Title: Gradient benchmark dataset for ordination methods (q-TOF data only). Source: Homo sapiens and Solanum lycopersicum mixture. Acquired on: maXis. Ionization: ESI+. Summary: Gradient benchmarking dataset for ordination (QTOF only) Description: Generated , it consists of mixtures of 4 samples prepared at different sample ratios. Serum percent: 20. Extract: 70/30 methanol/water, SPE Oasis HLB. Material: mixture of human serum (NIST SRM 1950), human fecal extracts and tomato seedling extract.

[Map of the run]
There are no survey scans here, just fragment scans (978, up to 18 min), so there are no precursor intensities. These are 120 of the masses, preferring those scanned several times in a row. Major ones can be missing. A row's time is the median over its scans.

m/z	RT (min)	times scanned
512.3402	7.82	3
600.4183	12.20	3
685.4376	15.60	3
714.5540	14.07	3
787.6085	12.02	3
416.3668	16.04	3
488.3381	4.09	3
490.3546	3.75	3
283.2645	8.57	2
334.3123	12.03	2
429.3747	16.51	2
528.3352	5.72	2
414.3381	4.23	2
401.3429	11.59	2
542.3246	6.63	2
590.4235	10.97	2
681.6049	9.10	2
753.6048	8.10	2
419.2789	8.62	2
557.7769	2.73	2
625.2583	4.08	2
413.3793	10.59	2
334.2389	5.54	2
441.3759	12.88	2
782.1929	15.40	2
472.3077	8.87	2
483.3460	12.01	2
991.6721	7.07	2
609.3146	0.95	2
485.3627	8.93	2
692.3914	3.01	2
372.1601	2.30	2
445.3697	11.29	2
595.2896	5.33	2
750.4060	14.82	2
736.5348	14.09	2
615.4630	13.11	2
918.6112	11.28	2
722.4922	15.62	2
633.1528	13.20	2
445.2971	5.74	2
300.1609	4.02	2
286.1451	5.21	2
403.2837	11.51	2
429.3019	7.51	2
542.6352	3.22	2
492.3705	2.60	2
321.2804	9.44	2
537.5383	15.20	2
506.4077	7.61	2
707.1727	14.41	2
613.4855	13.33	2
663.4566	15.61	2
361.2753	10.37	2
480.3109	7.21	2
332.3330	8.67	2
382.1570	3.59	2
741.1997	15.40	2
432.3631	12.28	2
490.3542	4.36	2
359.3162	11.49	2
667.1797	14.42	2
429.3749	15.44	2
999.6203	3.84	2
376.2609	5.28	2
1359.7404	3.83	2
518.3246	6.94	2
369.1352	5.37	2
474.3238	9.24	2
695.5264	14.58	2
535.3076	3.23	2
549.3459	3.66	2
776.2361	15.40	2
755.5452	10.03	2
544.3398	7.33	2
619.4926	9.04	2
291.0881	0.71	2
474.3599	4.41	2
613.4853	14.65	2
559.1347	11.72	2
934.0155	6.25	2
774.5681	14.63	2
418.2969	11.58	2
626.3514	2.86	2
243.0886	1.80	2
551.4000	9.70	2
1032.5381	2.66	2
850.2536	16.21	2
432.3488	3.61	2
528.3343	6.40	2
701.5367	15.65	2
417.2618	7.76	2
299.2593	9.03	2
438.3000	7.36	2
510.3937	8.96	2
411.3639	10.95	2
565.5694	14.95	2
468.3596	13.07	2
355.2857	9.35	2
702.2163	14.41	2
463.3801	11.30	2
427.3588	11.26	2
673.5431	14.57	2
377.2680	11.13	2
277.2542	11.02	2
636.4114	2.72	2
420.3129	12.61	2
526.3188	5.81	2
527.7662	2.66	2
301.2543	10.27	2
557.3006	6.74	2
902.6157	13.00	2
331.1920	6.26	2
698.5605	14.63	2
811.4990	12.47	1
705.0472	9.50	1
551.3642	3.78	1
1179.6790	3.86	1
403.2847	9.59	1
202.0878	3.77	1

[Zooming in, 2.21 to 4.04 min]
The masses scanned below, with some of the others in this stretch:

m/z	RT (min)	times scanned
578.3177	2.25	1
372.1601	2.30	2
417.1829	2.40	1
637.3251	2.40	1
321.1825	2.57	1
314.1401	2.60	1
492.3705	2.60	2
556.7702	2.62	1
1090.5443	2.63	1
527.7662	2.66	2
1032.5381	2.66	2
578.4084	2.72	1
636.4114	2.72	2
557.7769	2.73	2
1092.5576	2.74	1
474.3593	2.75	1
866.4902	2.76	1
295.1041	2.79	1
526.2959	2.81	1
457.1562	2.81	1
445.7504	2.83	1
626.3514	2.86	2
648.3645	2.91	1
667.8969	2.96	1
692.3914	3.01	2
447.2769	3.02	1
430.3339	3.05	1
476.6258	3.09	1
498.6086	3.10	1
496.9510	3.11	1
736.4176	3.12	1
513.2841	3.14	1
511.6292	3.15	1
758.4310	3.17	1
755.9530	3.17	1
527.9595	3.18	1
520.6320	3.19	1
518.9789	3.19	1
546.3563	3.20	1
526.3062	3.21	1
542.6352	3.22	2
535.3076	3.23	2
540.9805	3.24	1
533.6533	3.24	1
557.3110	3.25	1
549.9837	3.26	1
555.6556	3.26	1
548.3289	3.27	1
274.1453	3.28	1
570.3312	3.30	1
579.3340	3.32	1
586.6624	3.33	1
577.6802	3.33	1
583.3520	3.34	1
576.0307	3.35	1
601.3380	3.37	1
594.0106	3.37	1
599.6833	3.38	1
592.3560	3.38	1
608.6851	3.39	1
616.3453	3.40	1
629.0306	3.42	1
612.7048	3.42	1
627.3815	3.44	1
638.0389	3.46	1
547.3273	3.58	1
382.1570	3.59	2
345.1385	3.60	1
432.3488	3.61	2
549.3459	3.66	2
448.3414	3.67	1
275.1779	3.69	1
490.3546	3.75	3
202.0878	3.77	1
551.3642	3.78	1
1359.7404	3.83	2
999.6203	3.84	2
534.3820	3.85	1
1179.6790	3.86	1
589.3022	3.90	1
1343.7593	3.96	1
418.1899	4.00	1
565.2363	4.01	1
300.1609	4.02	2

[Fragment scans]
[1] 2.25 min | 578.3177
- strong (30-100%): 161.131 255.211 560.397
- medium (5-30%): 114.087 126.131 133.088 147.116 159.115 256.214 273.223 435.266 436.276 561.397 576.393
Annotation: Ion formula probably C28H44N5O8+. The call may need more than this one scan.

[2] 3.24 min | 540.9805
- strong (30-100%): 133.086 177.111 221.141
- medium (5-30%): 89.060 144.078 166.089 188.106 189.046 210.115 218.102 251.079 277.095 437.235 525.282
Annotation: By mass alone: 89.060 C4H9O2+. No formula scored well. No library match.

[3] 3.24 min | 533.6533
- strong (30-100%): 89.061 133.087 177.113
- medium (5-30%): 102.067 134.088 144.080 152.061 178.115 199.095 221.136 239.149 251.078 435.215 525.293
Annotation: By mass alone: 133.087 C6H13O3+. No formula scored well. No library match.

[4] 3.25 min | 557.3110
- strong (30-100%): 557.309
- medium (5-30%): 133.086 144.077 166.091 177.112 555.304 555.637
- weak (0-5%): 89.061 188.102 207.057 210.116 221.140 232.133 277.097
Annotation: Ion formula probably C30H46NaO8+.

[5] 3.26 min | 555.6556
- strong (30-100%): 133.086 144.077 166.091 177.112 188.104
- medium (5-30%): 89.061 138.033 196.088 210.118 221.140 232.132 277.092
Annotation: By mass alone: 144.077 C5H10N3O2+, 89.061 C4H9O2+. No formula scored well. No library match.

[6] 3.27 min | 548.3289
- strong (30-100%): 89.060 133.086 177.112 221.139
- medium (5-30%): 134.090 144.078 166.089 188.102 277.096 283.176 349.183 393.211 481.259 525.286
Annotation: By mass alone: 133.086 C6H13O3+, 89.060 C4H9O2+. No formula scored well. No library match.

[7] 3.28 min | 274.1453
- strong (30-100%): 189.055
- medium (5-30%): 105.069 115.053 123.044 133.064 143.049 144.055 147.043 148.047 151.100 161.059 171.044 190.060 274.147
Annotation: [M+H]+ of C16H19NO3; a weak lead is O=C(C=CC=Cc1ccc(O)c(O)c1)N1CCCCC1 or something close to it.
Candidates for C16H19NO3 [M+H]+, with the chance of each:
38% O=C(C=CC=Cc1ccc(O)c(O)c1)N1CCCCC1
3% O=C(C=CC=Cc1cccc(O)c1O)N1CCCCC1 (in silico)
59% none of these
Peak formulas, by exact mass:
274.147 C16H20NO3+ (precursor)
189.055 C11H9O3+ (loss of C5H11N)
171.044 C11H7O2+
161.059 C10H9O2+
151.100 C9H13NO+•
143.049 C10H7O+
133.064 C9H9O+
123.044 C7H7O2+

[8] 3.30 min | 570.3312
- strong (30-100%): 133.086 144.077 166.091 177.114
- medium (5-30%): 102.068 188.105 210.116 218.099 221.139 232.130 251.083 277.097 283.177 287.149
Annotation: By mass alone: 144.077 C5H10N3O2+, 133.086 C6H13O3+. No formula scored well. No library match.

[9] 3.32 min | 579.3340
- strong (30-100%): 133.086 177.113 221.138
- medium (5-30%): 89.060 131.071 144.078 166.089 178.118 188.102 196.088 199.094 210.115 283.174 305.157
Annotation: By mass alone: 89.060 C4H9O2+. No formula scored well. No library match.

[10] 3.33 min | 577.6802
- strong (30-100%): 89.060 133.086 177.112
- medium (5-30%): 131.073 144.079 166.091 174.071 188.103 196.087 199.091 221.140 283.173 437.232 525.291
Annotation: By mass alone: 89.060 C4H9O2+. No formula scored well. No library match.

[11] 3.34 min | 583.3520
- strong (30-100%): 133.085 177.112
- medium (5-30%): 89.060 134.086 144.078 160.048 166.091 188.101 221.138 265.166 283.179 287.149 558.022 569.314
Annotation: By mass alone: 89.060 C4H9O2+. No formula scored well. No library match.

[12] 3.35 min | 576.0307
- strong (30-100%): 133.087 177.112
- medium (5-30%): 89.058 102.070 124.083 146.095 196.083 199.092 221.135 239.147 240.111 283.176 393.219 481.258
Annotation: By mass alone: 133.087 C6H13O3+. No formula scored well. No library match.

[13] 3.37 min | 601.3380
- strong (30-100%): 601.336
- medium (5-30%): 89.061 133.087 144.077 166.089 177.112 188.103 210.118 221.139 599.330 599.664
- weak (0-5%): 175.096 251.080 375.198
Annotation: By mass alone: 144.077 C5H10N3O2+, 133.087 C6H13O3+. No formula scored well. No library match.

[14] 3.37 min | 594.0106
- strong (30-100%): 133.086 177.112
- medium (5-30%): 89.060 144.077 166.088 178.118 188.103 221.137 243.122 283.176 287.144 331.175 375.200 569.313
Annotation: By mass alone: 144.077 C5H10N3O2+, 133.086 C6H13O3+, 89.060 C4H9O2+. No formula scored well. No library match.

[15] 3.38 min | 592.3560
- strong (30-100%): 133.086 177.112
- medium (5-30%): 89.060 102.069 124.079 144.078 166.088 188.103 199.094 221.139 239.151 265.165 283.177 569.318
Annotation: By mass alone: 89.060 C4H9O2+. No formula scored well. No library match.

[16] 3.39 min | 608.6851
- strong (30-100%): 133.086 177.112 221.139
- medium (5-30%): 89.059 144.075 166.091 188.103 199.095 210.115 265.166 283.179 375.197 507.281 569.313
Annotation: By mass alone: 89.059 C4H9O2+. No formula scored well. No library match.

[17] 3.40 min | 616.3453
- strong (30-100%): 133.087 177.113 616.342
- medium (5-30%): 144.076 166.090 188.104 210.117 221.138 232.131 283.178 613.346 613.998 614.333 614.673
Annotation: By mass alone: 133.087 C6H13O3+. No formula scored well. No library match.

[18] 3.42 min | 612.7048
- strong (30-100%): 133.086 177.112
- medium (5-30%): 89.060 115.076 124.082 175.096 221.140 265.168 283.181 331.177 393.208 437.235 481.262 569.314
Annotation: By mass alone: 89.060 C4H9O2+. No formula scored well. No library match.

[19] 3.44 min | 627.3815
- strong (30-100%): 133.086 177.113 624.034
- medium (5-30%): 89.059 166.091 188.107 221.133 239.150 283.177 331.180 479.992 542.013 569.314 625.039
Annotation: By mass alone: 133.086 C6H13O3+, 89.059 C4H9O2+. No formula scored well. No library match.

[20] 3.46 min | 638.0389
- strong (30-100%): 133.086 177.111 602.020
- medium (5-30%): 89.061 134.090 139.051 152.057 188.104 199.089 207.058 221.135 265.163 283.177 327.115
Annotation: By mass alone: 133.086 C6H13O3+. No formula scored well. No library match.

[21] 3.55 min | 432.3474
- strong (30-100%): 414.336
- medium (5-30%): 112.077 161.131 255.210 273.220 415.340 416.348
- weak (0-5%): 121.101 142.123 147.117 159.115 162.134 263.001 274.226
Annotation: C27H46NO3+; most likely C27H45NO3 as [M+H]+. No structure assigned. Class: Steroids and steroid derivatives. A better scan would help confirm this.
Candidates for C27H45NO3 [M+H]+, with the chance of each:
14% CC1CNC2(OC3CC4C5CCC6CC(O)CCC6(C)C5CCC4(C)C3C2C)C(O)C1
7% Peimine, CC1CCC2N(C1)CC1C3CC4C(CC(O)C5CC(O)CCC54C)C3CCC1C2(C)O
7% CC1CNC2C(C)C3C(CC4C5CCC6CC(O)CCC6(C)C5CCC43C)OC2(O)C1
4% CC1CNC2(CC1O)OC1CC3C4CCC5CC(O)CCC5(C)C4CCC3(C)C1C2C
68% none of these
Peak formulas, by exact mass:
414.336 C27H44NO2+ (loss of H2O)
255.210 C19H27+

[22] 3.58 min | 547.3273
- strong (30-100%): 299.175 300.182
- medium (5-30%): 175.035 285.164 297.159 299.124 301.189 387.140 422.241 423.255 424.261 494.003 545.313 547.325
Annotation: Ion formula probably C32H43N4O4+. A better scan would help confirm this.
Peak formulas, by exact mass:
547.325 C32H43N4O4+ (precursor)
424.261 C25H34N3O3+
423.255 C27H35O4+
301.189 C13H25N4O4+
299.175 C18H23N2O2+
297.159 C18H21N2O2+
285.164 C22H21+

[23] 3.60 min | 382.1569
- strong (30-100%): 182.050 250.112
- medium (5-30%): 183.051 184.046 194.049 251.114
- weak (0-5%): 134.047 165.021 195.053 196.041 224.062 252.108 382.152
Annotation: [M+H]+ of C16H23N5O4S, probably CSc1nc(NCC=C(C)C)c2ncn(C3OC(CO)C(O)C3O)c2n1. Class: Purine nucleosides.
Candidates for C16H23N5O4S [M+H]+, with the chance of each:
74% CSc1nc(NCC=C(C)C)c2ncn(C3OC(CO)C(O)C3O)c2n1
26% none of these
Peak formulas, by exact mass:
382.152 C16H24N5O4S+ (precursor)
250.112 C11H16N5S+
184.046 C5H6N5O3+
182.050 C6H8N5S+

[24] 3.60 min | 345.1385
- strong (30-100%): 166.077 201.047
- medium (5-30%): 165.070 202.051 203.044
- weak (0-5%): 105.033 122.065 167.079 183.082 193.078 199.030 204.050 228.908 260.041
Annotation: [M+H]+ of C19H21ClN2O2, probably De(carboxymethoxy) cetirizine acetic acid, O=C(O)CN1CCN(C(c2ccccc2)c2ccc(Cl)cc2)CC1. Class: Benzene and substituted derivatives.
Candidates for C19H21ClN2O2 [M+H]+, with the chance of each:
78% De(carboxymethoxy) cetirizine acetic acid, O=C(O)CN1CCN(C(c2ccccc2)c2ccc(Cl)cc2)CC1
22% none of these
Peak formulas, by exact mass:
201.047 C13H10Cl+
166.077 C13H10+•
165.070 C13H9+
105.033 C7H5O+

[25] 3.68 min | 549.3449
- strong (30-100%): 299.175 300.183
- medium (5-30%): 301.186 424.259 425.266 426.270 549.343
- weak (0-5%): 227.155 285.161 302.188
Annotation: C32H45N4O4+; most likely C32H44N4O4 as [M+H]+. No structure assigned. Class: Tetrapyrroles and derivatives. A better scan would help confirm this.
Peak formulas, by exact mass:
549.343 C32H45N4O4+ (precursor)
425.266 C25H35N3O3+•
424.259 C25H34N3O3+
300.183 C18H24N2O2+•
299.175 C18H23N2O2+

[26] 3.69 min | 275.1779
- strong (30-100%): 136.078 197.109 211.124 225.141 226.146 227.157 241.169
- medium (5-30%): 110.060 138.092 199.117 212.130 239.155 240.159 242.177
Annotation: Likely calcium adduct ion: CaC13H28N2Na+.

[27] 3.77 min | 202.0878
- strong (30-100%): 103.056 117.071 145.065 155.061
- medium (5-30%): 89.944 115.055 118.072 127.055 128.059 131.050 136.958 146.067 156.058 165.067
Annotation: Ion formula probably C12H12NO2+. This ion alone may not settle the call.

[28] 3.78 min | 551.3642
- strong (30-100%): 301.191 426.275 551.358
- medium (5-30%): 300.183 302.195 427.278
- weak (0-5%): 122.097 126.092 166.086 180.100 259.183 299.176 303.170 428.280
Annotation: Ion formula probably C32H47N4O4+.
Peak formulas, by exact mass:
551.358 C32H47N4O4+ (precursor)
426.275 C25H36N3O3+
301.191 C18H25N2O2+

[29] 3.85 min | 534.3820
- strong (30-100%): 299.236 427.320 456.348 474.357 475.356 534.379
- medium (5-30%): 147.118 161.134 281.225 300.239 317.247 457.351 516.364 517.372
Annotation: C31H52NO6+; most likely C31H51NO6 as [M+H]+. No structure assigned.
Peak formulas, by exact mass:
534.379 C31H52NO6+ (precursor)
474.357 C29H48NO4+ (loss of C2H4O2)
456.348 C29H46NO3+ (loss of C2H6O3)
427.320 C28H43O3+
317.247 C21H33O2+
299.236 C21H31O+
281.225 C21H29+
161.134 C12H17+
147.118 C11H15+

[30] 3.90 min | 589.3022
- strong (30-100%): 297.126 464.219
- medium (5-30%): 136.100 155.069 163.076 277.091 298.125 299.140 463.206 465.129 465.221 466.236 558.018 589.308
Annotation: C31H42N4NaO6+; most likely C31H42N4O6 as [M+Na]+. No structure assigned.
Candidates for C31H42N4O6 [M+Na]+, with the chance of each:
13% CC1CN(C(C)CO)C(=O)c2cc(NC(=O)NC3CCCCC3)ccc2OC1CN(C)Cc1ccc2c(c1)OCO2
10% CC1CN(C(C)CO)C(=O)c2cccc(NC(=O)NC3CCCCC3)c2OC1CN(C)Cc1ccc(C(=O)O)cc1
4% CC(C)N1CC(CO)C(CN(C)Cc2ccc3c(c2)OCO3)Oc2c(NC(=O)NC3CCCCC3)cccc2C1=O (in silico)
73% none of these
Peak formulas, by exact mass:
297.126 C20H18NaO+
277.091 C10H14N4NaO4+
163.076 C10H11O2+

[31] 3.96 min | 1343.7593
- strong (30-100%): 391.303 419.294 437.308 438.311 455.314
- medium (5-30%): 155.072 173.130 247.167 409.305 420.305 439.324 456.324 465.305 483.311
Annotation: C72H111O23+; most likely C72H110O23 as [M+H]+. No structure assigned. A better scan would help confirm this.
Candidates for C72H110O23 [M+H]+, with the chance of each:
13% CC1CCC2(C(=O)OC3OC(CO)C(O)C(O)C3O)CCC3(C)C(=CCC4C5(C)CC(O)C(O)C(C)(C(=O)OC6C(O)CC7(C)C(CCC8(C)C7CC=C7C9C(C(=O)OC%10OC(CO)C(O)C(O)C%10O)(CCC(C)C9(C)O)CCC78C)C6(C)C(=O)O)C5CCC43C)C2C1(C)O
7% CC1CCC2(C(=O)OC3OC(CO)C(O)C(O)C3O)CCC3(C)C(=CCC4C5(C)CC(O)C(OC(=O)C6(C)C(O)C(O)CC7(C)C6CCC6(C)C7CC=C7C8C(O)C(C)(C)CCC8(C(=O)OC8OC(CO)C(O)C(O)C8O)CCC76C)C(C)(C(=O)O)C5CCC43C)C2C1(C)O
3% CC1CCC2(C(=O)OC3OC(CO)C(O)C(O)C3O)CCC3(C)C(=CCC4C5(C)CC(O)C(O)C(C)(C(=O)OC6C(O)CC7(C)C(CCC8(C)C7CC=C7C9C(O)C(C)(C)CCC9(C(=O)OC9OC(CO)C(O)C(O)C9O)CCC78C)C6(C)C(=O)O)C5CCC43C)C2C1(C)O
77% none of these
Peak formulas, by exact mass:
483.311 C30H43O5+
465.305 C23H45O9+
456.324 C29H44O4+•
455.314 C29H43O4+
437.308 C29H41O3+
420.305 C29H40O2+•
419.294 C29H39O2+

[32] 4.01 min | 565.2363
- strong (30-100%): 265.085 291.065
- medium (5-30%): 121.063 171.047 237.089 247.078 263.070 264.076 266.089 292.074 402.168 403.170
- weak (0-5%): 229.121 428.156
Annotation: [M+H]+ of C34H32N2O6; a weak lead is O=C(C=Cc1ccc2c(c1)C(C(=O)NCCc1ccc(O)cc1)C(c1ccc(O)cc1)O2)NCCc1ccc(O)cc1 or something close to it. Class: 2-arylbenzofuran flavonoids.
Candidates for C34H32N2O6 [M+H]+, with the chance of each:
44% O=C(C=Cc1ccc2c(c1)C(C(=O)NCCc1ccc(O)cc1)C(c1ccc(O)cc1)O2)NCCc1ccc(O)cc1
56% none of these
Peak formulas, by exact mass:
291.065 C18H11O4+
265.085 C17H13O3+
263.070 C17H11O3+
237.089 C11H13N2O4+

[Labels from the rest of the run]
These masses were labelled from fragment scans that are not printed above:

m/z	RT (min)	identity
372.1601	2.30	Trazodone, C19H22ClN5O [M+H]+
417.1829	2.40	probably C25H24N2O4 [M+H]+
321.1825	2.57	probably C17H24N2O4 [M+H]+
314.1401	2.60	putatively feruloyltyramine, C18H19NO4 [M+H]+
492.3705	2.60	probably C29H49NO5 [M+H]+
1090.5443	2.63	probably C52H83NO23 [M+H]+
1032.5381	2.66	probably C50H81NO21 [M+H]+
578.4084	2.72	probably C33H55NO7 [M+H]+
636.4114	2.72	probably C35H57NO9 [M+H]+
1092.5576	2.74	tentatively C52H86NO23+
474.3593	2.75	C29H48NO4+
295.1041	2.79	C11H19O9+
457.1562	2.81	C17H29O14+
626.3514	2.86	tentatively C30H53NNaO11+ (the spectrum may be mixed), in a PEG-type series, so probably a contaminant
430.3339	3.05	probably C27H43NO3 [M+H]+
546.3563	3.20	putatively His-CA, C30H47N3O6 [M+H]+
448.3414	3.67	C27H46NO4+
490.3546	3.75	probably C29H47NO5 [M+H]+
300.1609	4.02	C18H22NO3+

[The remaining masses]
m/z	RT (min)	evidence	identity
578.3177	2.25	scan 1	tentatively C28H44N5O8+
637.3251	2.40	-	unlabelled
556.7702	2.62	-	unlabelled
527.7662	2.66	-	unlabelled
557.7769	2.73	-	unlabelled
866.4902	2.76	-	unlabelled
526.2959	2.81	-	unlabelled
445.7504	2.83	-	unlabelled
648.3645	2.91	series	likely an ethoxylated polymer, one of a series 44.026 Da apart in neutral mass
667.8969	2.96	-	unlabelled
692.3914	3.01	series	likely an ethoxylated polymer, one of a series 44.026 Da apart in neutral mass
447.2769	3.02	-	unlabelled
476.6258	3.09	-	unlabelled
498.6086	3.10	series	likely an ethoxylated polymer, one of a series 44.026 Da apart in neutral mass
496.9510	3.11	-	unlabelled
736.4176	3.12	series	likely an ethoxylated polymer, one of a series 44.026 Da apart in neutral mass
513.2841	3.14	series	likely an ethoxylated polymer, one of a series 44.026 Da apart in neutral mass
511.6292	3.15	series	likely an ethoxylated polymer, one of a series 44.026 Da apart in neutral mass
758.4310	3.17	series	likely an ethoxylated polymer, one of a series 44.026 Da apart in neutral mass
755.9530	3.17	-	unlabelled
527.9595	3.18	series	likely an ethoxylated polymer, one of a series 44.026 Da apart in neutral mass
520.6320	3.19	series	likely an ethoxylated polymer, one of a series 44.026 Da apart in neutral mass
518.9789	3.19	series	likely an ethoxylated polymer, one of a series 44.026 Da apart in neutral mass
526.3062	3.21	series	likely an ethoxylated polymer, one of a series 44.026 Da apart in neutral mass
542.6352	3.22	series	likely an ethoxylated polymer, one of a series 44.026 Da apart in neutral mass
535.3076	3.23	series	likely an ethoxylated polymer, one of a series 44.026 Da apart in neutral mass
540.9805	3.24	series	likely an ethoxylated polymer, one of a series 44.026 Da apart in neutral mass
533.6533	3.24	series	likely an ethoxylated polymer, one of a series 44.026 Da apart in neutral mass
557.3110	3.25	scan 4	tentatively C30H46NaO8+, in a PEG-type series, so probably a contaminant
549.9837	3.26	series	likely an ethoxylated polymer, one of a series 44.026 Da apart in neutral mass
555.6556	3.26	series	likely an ethoxylated polymer, one of a series 44.026 Da apart in neutral mass
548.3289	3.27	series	likely an ethoxylated polymer, one of a series 44.026 Da apart in neutral mass
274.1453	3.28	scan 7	tentatively O=C(C=CC=Cc1ccc(O)c(O)c1)N1CCCCC1 or an isomer, C16H19NO3 [M+H]+
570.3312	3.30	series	likely an ethoxylated polymer, one of a series 44.026 Da apart in neutral mass
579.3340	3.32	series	likely an ethoxylated polymer, one of a series 44.026 Da apart in neutral mass
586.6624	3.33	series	likely an ethoxylated polymer, one of a series 44.026 Da apart in neutral mass
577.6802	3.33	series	likely an ethoxylated polymer, one of a series 44.026 Da apart in neutral mass
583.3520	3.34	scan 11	unlabelled
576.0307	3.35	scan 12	unlabelled
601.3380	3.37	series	likely an ethoxylated polymer, one of a series 44.026 Da apart in neutral mass
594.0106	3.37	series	likely an ethoxylated polymer, one of a series 44.026 Da apart in neutral mass
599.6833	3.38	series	likely an ethoxylated polymer, one of a series 44.026 Da apart in neutral mass
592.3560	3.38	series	likely an ethoxylated polymer, one of a series 44.026 Da apart in neutral mass
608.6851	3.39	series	likely an ethoxylated polymer, one of a series 44.026 Da apart in neutral mass
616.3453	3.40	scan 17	unlabelled
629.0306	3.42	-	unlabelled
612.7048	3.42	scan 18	unlabelled
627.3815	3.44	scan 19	unlabelled
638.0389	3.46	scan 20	unlabelled
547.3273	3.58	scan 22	tentatively C32H43N4O4+
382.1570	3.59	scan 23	likely CSc1nc(NCC=C(C)C)c2ncn(C3OC(CO)C(O)C3O)c2n1, C16H23N5O4S [M+H]+
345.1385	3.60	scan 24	likely De(carboxymethoxy) cetirizine acetic acid, C19H21ClN2O2 [M+H]+
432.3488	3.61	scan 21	probably C27H45NO3 [M+H]+
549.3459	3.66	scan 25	probably C32H44N4O4 [M+H]+
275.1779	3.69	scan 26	probably a calcium adduct ion
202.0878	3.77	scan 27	tentatively C12H12NO2+
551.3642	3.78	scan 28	tentatively C32H47N4O4+
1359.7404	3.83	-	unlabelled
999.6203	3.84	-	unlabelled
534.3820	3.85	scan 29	probably C31H51NO6 [M+H]+
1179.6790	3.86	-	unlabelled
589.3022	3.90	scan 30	probably C31H42N4O6 [M+Na]+
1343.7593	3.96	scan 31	probably C72H110O23 [M+H]+
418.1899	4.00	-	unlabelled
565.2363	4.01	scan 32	tentatively O=C(C=Cc1ccc2c(c1)C(C(=O)NCCc1ccc(O)cc1)C(c1ccc(O)cc1)O2)NCCc1ccc(O)cc1 or an isomer, C34H32N2O6 [M+H]+